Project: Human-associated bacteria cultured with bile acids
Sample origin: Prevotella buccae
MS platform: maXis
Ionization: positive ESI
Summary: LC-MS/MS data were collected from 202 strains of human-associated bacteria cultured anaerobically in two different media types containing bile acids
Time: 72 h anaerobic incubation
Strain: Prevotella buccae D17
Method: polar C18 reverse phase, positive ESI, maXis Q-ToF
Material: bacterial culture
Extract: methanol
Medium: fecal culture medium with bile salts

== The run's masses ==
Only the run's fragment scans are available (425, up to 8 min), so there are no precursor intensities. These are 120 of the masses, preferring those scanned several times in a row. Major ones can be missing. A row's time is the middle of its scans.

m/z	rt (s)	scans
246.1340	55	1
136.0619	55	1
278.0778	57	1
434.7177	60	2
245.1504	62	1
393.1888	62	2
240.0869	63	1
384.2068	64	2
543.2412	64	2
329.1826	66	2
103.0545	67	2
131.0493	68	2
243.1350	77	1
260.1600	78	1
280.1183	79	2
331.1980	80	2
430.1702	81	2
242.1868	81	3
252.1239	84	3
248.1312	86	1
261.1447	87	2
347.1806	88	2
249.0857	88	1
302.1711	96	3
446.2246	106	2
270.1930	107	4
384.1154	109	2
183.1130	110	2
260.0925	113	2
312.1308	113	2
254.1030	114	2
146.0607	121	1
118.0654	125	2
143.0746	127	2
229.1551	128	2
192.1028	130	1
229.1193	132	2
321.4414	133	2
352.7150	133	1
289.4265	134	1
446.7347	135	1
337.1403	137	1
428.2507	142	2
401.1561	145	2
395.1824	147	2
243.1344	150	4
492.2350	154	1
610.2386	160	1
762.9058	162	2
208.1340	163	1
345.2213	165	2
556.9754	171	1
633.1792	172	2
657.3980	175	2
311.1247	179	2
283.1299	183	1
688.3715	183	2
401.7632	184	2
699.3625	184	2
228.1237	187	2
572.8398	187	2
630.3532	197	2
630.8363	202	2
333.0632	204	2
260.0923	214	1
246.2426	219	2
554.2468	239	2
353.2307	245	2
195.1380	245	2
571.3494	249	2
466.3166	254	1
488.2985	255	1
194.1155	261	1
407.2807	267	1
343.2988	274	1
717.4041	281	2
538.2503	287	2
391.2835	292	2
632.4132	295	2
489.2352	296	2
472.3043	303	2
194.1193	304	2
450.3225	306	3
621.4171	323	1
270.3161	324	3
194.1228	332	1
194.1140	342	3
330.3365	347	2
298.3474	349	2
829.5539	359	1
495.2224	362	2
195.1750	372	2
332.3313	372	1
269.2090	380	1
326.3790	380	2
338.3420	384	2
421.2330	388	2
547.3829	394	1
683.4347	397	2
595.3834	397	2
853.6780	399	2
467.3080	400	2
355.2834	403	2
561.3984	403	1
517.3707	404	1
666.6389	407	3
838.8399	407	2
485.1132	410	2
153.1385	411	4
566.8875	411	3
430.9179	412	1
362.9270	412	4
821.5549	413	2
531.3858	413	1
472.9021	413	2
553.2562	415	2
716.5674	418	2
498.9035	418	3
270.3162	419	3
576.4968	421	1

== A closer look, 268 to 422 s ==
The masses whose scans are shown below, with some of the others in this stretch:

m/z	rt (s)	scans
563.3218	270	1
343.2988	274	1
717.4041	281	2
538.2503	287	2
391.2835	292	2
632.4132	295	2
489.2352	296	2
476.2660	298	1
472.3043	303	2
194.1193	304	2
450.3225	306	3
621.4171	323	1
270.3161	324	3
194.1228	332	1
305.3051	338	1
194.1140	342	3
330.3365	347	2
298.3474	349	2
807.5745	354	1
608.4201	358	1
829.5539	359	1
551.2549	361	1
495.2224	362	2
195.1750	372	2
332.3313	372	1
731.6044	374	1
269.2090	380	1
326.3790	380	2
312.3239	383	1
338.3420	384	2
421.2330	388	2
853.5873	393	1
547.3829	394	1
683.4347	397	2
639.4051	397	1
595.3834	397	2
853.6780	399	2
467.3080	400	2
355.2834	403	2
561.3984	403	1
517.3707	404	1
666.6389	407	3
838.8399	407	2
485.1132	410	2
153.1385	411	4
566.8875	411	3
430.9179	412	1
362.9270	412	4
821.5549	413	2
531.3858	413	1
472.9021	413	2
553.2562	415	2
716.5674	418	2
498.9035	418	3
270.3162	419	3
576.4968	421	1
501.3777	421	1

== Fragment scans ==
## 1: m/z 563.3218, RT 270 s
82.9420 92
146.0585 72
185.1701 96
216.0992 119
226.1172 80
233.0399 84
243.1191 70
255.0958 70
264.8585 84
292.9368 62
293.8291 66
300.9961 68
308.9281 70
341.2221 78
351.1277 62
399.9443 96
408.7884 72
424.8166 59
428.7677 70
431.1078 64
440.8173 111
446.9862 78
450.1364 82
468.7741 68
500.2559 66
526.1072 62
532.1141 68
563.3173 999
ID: Ion formula probably C29H48NaO9+. This scan alone may not settle the call.

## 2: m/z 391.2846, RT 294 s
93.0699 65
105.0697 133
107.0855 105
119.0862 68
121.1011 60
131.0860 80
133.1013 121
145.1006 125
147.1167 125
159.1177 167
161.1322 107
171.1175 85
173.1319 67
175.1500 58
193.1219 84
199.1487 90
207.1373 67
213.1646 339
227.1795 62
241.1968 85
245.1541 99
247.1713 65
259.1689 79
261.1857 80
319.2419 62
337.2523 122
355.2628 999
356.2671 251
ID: cholic acid, C24H40O5, [M+H-H2O]+, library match (level 2). SMILES C(=O)(O)CCC(C)C1CCC2C3C(O)CC4CC(O)CCC4(C)C3CC(O)C12C Could also be CC(CCC(=O)O)C1CCC2(O)C3C(O)CC4CC(O)CCC4(C)C3CCC12C.
Peaks:
105.0697 C8H9+
107.0855 C8H11+
119.0862 C9H11+
121.1011 C9H13+
131.0860 C10H11+
133.1013 C10H13+
147.1167 C11H15+
159.1177 C12H15+
161.1322 C12H17+
171.1175 C13H15+
193.1219 C12H17O2+
199.1487 C15H19+
207.1373 C13H19O2+
213.1646 C16H21+
227.1795 C17H23+
241.1968 C18H25+
245.1541 C16H21O2+
247.1713 C16H23O2+
259.1689 C17H23O2+
261.1857 C17H25O2+
319.2419 C24H31+
337.2523 C24H33O+
355.2628 C24H35O2+

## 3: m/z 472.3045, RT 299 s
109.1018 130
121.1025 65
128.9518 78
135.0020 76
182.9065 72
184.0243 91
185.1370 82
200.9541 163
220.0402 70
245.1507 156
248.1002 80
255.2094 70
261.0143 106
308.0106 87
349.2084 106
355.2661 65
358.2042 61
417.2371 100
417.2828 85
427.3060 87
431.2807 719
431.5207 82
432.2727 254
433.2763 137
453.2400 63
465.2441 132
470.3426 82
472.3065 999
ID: [M+Na]+ of C26H43NO5; probably glycodeoxycholic acid, CC(CCC(=O)NCC(=O)O)C1CCC2C3CCC4CC(O)CCC4(C)C3CC(O)C12C or a near isomer. This scan alone may not settle the call.
Peaks:
109.1018 C8H13+
184.0243 C7H6NO5+
245.1507 C14H22NaO2+
355.2661 C24H35O2+
427.3060 C25H42NNaO3+•
431.2807 C26H39O5+
432.2727 C23H39NNaO5+
472.3065 precursor
Candidates for C26H43NO5 [M+Na]+, with the chance of each:
glycodeoxycholic acid, CC(CCC(=O)NCC(=O)O)C1CCC2C3CCC4CC(O)CCC4(C)C3CC(O)C12C, p=28%
Glycohyodeoxycholic acid, CC(CCC(=O)NCC(=O)O)C1CCC2C3CC(O)C4CC(O)CCC4(C)C3CCC12C, p=4%
CC(CCC(=O)O)C1CCC2C3CCC4CC(OC(=O)CN)CCC4(C)C3CC(O)C12C, p=4%
something else, p=64%

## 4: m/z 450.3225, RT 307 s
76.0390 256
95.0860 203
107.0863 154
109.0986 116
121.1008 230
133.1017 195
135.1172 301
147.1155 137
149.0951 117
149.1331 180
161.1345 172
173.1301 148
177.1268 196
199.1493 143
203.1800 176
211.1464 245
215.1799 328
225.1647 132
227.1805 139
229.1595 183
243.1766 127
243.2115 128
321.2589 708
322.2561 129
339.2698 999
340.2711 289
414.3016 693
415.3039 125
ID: Appears at about the same time as scan 3, and the two masses fit one molecule, C26H43NO5, as [M+Na]+ there and [M+H]+ here. From this scan alone: Formula C26H43NO5, ion [M+H]+. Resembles Glycoursodeoxycholic acid (CC(CCC(=O)NCC(=O)O)C1CCC2C3C(O)CC4CC(O)CCC4(C)C3CCC12C) but not peak for peak; possibly an isomer. Ambiguous: glycodeoxycholic acid (CC(CCC(=O)NCC(=O)O)C1CCC2C3CCC4CC(O)CCC4(C)C3CC(O)C12C) fits too.
Peaks:
76.0390 C2H6NO2+
95.0860 C7H11+
107.0863 C8H11+
121.1008 C9H13+
133.1017 C10H13+
135.1172 C10H15+
149.1331 C11H17+
199.1493 C15H19+
203.1800 C15H23+
215.1799 C16H23+
225.1647 C17H21+
227.1805 C17H23+
229.1595 C16H21O+
243.2115 C18H27+
321.2589 C24H33+
339.2698 C24H35O+
414.3016 C26H40NO3+

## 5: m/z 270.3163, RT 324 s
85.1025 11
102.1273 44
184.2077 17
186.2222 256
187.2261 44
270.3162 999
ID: Ion formula C18H40N+; adduct and structure open. Likely class: Organonitrogen compounds.
Peaks:
102.1273 C6H16N+
186.2222 C12H28N+
270.3162 precursor

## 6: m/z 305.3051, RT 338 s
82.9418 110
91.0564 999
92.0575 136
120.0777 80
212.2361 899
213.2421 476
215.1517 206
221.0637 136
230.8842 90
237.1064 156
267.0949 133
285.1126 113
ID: Ion formula C21H38N+; adduct and structure open. What was isolated is the M+1 isotope of that ion.

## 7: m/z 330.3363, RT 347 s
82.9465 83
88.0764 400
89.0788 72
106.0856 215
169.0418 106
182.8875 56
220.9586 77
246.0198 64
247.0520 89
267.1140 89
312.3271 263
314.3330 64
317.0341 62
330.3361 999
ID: Ion formula C20H44NO2+; adduct and structure open.
Peaks:
88.0764 C4H10NO+
106.0856 C4H12NO2+
312.3271 C20H42NO+
330.3361 precursor

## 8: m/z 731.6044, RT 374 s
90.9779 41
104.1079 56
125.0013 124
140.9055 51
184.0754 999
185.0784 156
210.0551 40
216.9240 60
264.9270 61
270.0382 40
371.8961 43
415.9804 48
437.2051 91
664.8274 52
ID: [M+H]+ of SM 36:1;O2, C41H83N2O6P (rule-based lipid annotation). Only the total of carbons and double bonds is known.
Peaks:
104.1079 C5H14NO+
184.0754 C12H10NO+

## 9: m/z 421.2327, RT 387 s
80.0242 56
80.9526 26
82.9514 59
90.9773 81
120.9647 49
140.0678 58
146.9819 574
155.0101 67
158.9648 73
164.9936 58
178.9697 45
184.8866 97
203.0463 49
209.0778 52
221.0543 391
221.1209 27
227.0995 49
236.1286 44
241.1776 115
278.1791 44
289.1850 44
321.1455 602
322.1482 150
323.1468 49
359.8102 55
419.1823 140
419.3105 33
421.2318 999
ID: Formula C18H39O7P, ion [M+Na]+. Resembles Tri(butoxyethyl)phosphate (CCCCOCCOP(=O)(OCCOCCCC)OCCOCCCC) but not peak for peak; possibly an isomer.
Peaks:
146.9819 C2H5NaO4P+
221.0543 C6H15NaO5P+
241.1776 C12H26NaO3+
321.1455 C12H27NaO6P+
421.2318 precursor

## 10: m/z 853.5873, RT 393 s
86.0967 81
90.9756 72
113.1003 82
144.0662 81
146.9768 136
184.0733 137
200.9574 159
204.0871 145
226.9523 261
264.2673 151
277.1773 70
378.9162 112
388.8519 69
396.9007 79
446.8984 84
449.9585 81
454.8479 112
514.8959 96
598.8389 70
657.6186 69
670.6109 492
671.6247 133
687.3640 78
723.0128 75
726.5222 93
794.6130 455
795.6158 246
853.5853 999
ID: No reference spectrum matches. No formula scored well. Low-mass fragments fit 144.0662 C6H10NO3+, 86.0967 C5H12N+.

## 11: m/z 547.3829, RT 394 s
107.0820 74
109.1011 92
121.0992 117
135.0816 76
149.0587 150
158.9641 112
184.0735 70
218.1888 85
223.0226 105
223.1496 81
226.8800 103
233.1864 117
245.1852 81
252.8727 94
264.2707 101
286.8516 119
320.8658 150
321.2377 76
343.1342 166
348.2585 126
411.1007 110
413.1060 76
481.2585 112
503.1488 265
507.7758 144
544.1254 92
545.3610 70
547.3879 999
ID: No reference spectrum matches. No formula scored well. Low-mass fragments fit 135.0816 C9H11O+, 109.1011 C8H13+.

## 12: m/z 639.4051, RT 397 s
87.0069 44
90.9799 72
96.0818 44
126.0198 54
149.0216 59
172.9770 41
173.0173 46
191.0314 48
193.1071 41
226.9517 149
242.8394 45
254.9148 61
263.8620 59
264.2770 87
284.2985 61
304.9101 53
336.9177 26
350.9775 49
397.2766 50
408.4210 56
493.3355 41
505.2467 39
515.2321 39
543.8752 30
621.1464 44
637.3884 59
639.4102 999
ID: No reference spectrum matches. No formula scored well. Low-mass fragments fit 126.0198 C5H4NO3+, 96.0818 C6H10N+.

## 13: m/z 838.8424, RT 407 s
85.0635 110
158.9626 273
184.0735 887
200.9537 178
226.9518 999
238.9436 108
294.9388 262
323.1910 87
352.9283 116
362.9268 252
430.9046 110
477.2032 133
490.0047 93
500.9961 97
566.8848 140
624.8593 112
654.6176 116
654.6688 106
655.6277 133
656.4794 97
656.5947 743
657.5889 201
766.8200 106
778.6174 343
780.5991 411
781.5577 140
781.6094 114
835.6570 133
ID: Likely salt cluster ion. This scan alone may not settle the call.

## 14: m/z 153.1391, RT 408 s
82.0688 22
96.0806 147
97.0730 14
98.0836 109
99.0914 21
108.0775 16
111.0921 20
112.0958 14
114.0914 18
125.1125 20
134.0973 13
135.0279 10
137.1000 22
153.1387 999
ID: Ion formula C9H17N2+; adduct and structure open. Likely class: Azepanes. This scan alone may not settle the call.
Peaks:
96.0806 C6H10N+
99.0914 C5H11N2+
111.0921 C6H11N2+
153.1387 precursor

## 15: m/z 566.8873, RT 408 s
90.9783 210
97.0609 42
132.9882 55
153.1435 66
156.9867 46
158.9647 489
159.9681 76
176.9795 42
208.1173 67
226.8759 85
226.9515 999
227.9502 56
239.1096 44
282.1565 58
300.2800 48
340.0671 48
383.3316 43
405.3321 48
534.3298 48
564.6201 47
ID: Likely salt cluster ion.

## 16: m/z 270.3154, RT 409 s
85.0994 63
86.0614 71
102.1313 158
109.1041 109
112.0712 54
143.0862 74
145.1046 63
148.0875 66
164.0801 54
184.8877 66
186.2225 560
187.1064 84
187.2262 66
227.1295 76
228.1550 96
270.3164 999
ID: Ion formula C18H40N+; adduct and structure open.

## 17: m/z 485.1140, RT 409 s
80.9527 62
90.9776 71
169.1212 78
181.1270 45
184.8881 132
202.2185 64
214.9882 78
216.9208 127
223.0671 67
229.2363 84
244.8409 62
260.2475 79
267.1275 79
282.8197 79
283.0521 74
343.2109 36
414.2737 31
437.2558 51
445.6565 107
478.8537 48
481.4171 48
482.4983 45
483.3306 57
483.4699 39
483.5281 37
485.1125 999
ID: Ion formula probably C23H21F3N2NaO3S+. This ion alone may not settle the call.

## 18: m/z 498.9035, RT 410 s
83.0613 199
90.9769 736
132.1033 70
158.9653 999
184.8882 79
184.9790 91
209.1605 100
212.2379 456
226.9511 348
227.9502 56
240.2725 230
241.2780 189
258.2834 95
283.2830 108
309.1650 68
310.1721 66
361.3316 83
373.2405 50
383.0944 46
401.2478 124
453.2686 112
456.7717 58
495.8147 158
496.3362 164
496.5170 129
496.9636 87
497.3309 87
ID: Likely salt cluster ion. This scan alone may not settle the call.

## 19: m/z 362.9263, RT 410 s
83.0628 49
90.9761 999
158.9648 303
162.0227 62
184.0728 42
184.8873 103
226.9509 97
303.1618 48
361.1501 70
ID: Likely salt cluster ion.

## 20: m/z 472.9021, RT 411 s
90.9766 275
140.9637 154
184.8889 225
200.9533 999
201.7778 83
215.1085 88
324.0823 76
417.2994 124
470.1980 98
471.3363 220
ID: Likely inorganic or metal-containing ion.

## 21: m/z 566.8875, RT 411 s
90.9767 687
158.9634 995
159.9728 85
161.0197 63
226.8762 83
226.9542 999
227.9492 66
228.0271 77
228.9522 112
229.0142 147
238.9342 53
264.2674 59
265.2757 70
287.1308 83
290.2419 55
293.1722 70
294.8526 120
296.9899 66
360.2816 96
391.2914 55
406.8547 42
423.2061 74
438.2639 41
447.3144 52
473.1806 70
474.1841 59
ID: Likely salt cluster ion.

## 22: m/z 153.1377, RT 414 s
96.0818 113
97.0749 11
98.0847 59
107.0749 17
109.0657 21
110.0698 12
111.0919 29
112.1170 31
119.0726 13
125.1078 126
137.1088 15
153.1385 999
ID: Ion formula C9H17N2+; adduct and structure open.
Peaks:
96.0818 C6H10N+
111.0919 C6H11N2+
125.1078 C7H13N2+
153.1385 precursor

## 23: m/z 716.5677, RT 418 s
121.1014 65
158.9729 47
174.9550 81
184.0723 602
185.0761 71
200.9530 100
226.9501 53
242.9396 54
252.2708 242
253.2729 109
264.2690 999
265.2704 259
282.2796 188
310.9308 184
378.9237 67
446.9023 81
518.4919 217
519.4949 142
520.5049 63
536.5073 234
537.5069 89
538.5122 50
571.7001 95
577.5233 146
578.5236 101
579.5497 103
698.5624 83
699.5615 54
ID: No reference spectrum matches. No formula scored well. Precursor loses C6H12O6 to 536.5073. Low-mass fragments fit 121.1014 C9H13+.

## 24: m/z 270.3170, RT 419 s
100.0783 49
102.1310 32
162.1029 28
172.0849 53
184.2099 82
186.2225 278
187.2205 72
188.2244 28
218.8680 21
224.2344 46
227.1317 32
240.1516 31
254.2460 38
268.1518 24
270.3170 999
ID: Ion formula C18H40N+; adduct and structure open. This scan alone may not settle the call.

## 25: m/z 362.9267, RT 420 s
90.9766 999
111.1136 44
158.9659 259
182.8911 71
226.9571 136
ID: Likely salt cluster ion.

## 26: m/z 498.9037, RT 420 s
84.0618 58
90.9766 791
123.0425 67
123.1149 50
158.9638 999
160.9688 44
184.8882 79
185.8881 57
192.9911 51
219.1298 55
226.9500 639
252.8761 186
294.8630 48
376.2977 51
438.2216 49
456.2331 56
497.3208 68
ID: Likely salt cluster ion.

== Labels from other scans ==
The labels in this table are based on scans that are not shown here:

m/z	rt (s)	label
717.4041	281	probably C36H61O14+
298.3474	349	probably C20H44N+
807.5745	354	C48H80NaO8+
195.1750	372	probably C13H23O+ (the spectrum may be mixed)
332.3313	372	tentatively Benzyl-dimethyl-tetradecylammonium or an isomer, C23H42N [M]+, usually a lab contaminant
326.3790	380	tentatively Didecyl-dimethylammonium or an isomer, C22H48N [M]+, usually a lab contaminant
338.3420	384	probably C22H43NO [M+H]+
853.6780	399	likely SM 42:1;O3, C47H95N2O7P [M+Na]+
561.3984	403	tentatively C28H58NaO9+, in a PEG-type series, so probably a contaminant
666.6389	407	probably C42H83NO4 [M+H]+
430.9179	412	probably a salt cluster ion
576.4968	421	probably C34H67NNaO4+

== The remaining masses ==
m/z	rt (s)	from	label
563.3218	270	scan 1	tentatively C29H48NaO9+
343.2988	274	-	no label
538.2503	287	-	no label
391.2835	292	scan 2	putatively cholic acid or an isomer, C24H40O5 [M+H-H2O]+
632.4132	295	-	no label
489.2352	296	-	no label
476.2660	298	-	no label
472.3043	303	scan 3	likely glycodeoxycholic acid or an isomer, C26H43NO5 [M+Na]+
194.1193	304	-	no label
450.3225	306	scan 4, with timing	tentatively Glycoursodeoxycholic acid or an isomer, C26H43NO5 [M+H]+, though it may just be [M+H]+ of the molecule that gives 472.3043 (likely glycodeoxycholic acid or an isomer)
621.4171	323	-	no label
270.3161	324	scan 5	C18H40N+
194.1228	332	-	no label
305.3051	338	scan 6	perhaps an isotope peak of C21H38N+
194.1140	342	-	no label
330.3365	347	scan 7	C20H44NO2+
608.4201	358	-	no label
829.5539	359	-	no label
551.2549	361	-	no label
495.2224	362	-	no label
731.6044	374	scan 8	SM 36:1;O2, C41H83N2O6P [M+H]+
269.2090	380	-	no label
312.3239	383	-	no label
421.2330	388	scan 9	tentatively Tri(butoxyethyl)phosphate or an isomer, C18H39O7P [M+Na]+, usually a lab contaminant
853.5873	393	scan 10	no label
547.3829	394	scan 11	no label
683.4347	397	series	probably an ethoxylated polymer, one of a series 44.026 Da apart in neutral mass
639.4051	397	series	probably an ethoxylated polymer, one of a series 44.026 Da apart in neutral mass
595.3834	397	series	probably an ethoxylated polymer, one of a series 44.026 Da apart in neutral mass
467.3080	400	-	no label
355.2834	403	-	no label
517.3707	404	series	probably an ethoxylated polymer, one of a series 44.026 Da apart in neutral mass
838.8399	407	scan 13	probably a salt cluster ion
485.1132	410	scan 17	tentatively C23H21F3N2NaO3S+
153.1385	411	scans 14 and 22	probably C9H17N2+
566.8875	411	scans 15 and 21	probably a salt cluster ion
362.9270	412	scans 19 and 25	probably a salt cluster ion
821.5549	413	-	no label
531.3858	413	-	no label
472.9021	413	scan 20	probably an inorganic or metal-containing ion
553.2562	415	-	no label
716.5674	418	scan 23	no label
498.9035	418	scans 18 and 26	probably a salt cluster ion
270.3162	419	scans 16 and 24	probably C18H40N+
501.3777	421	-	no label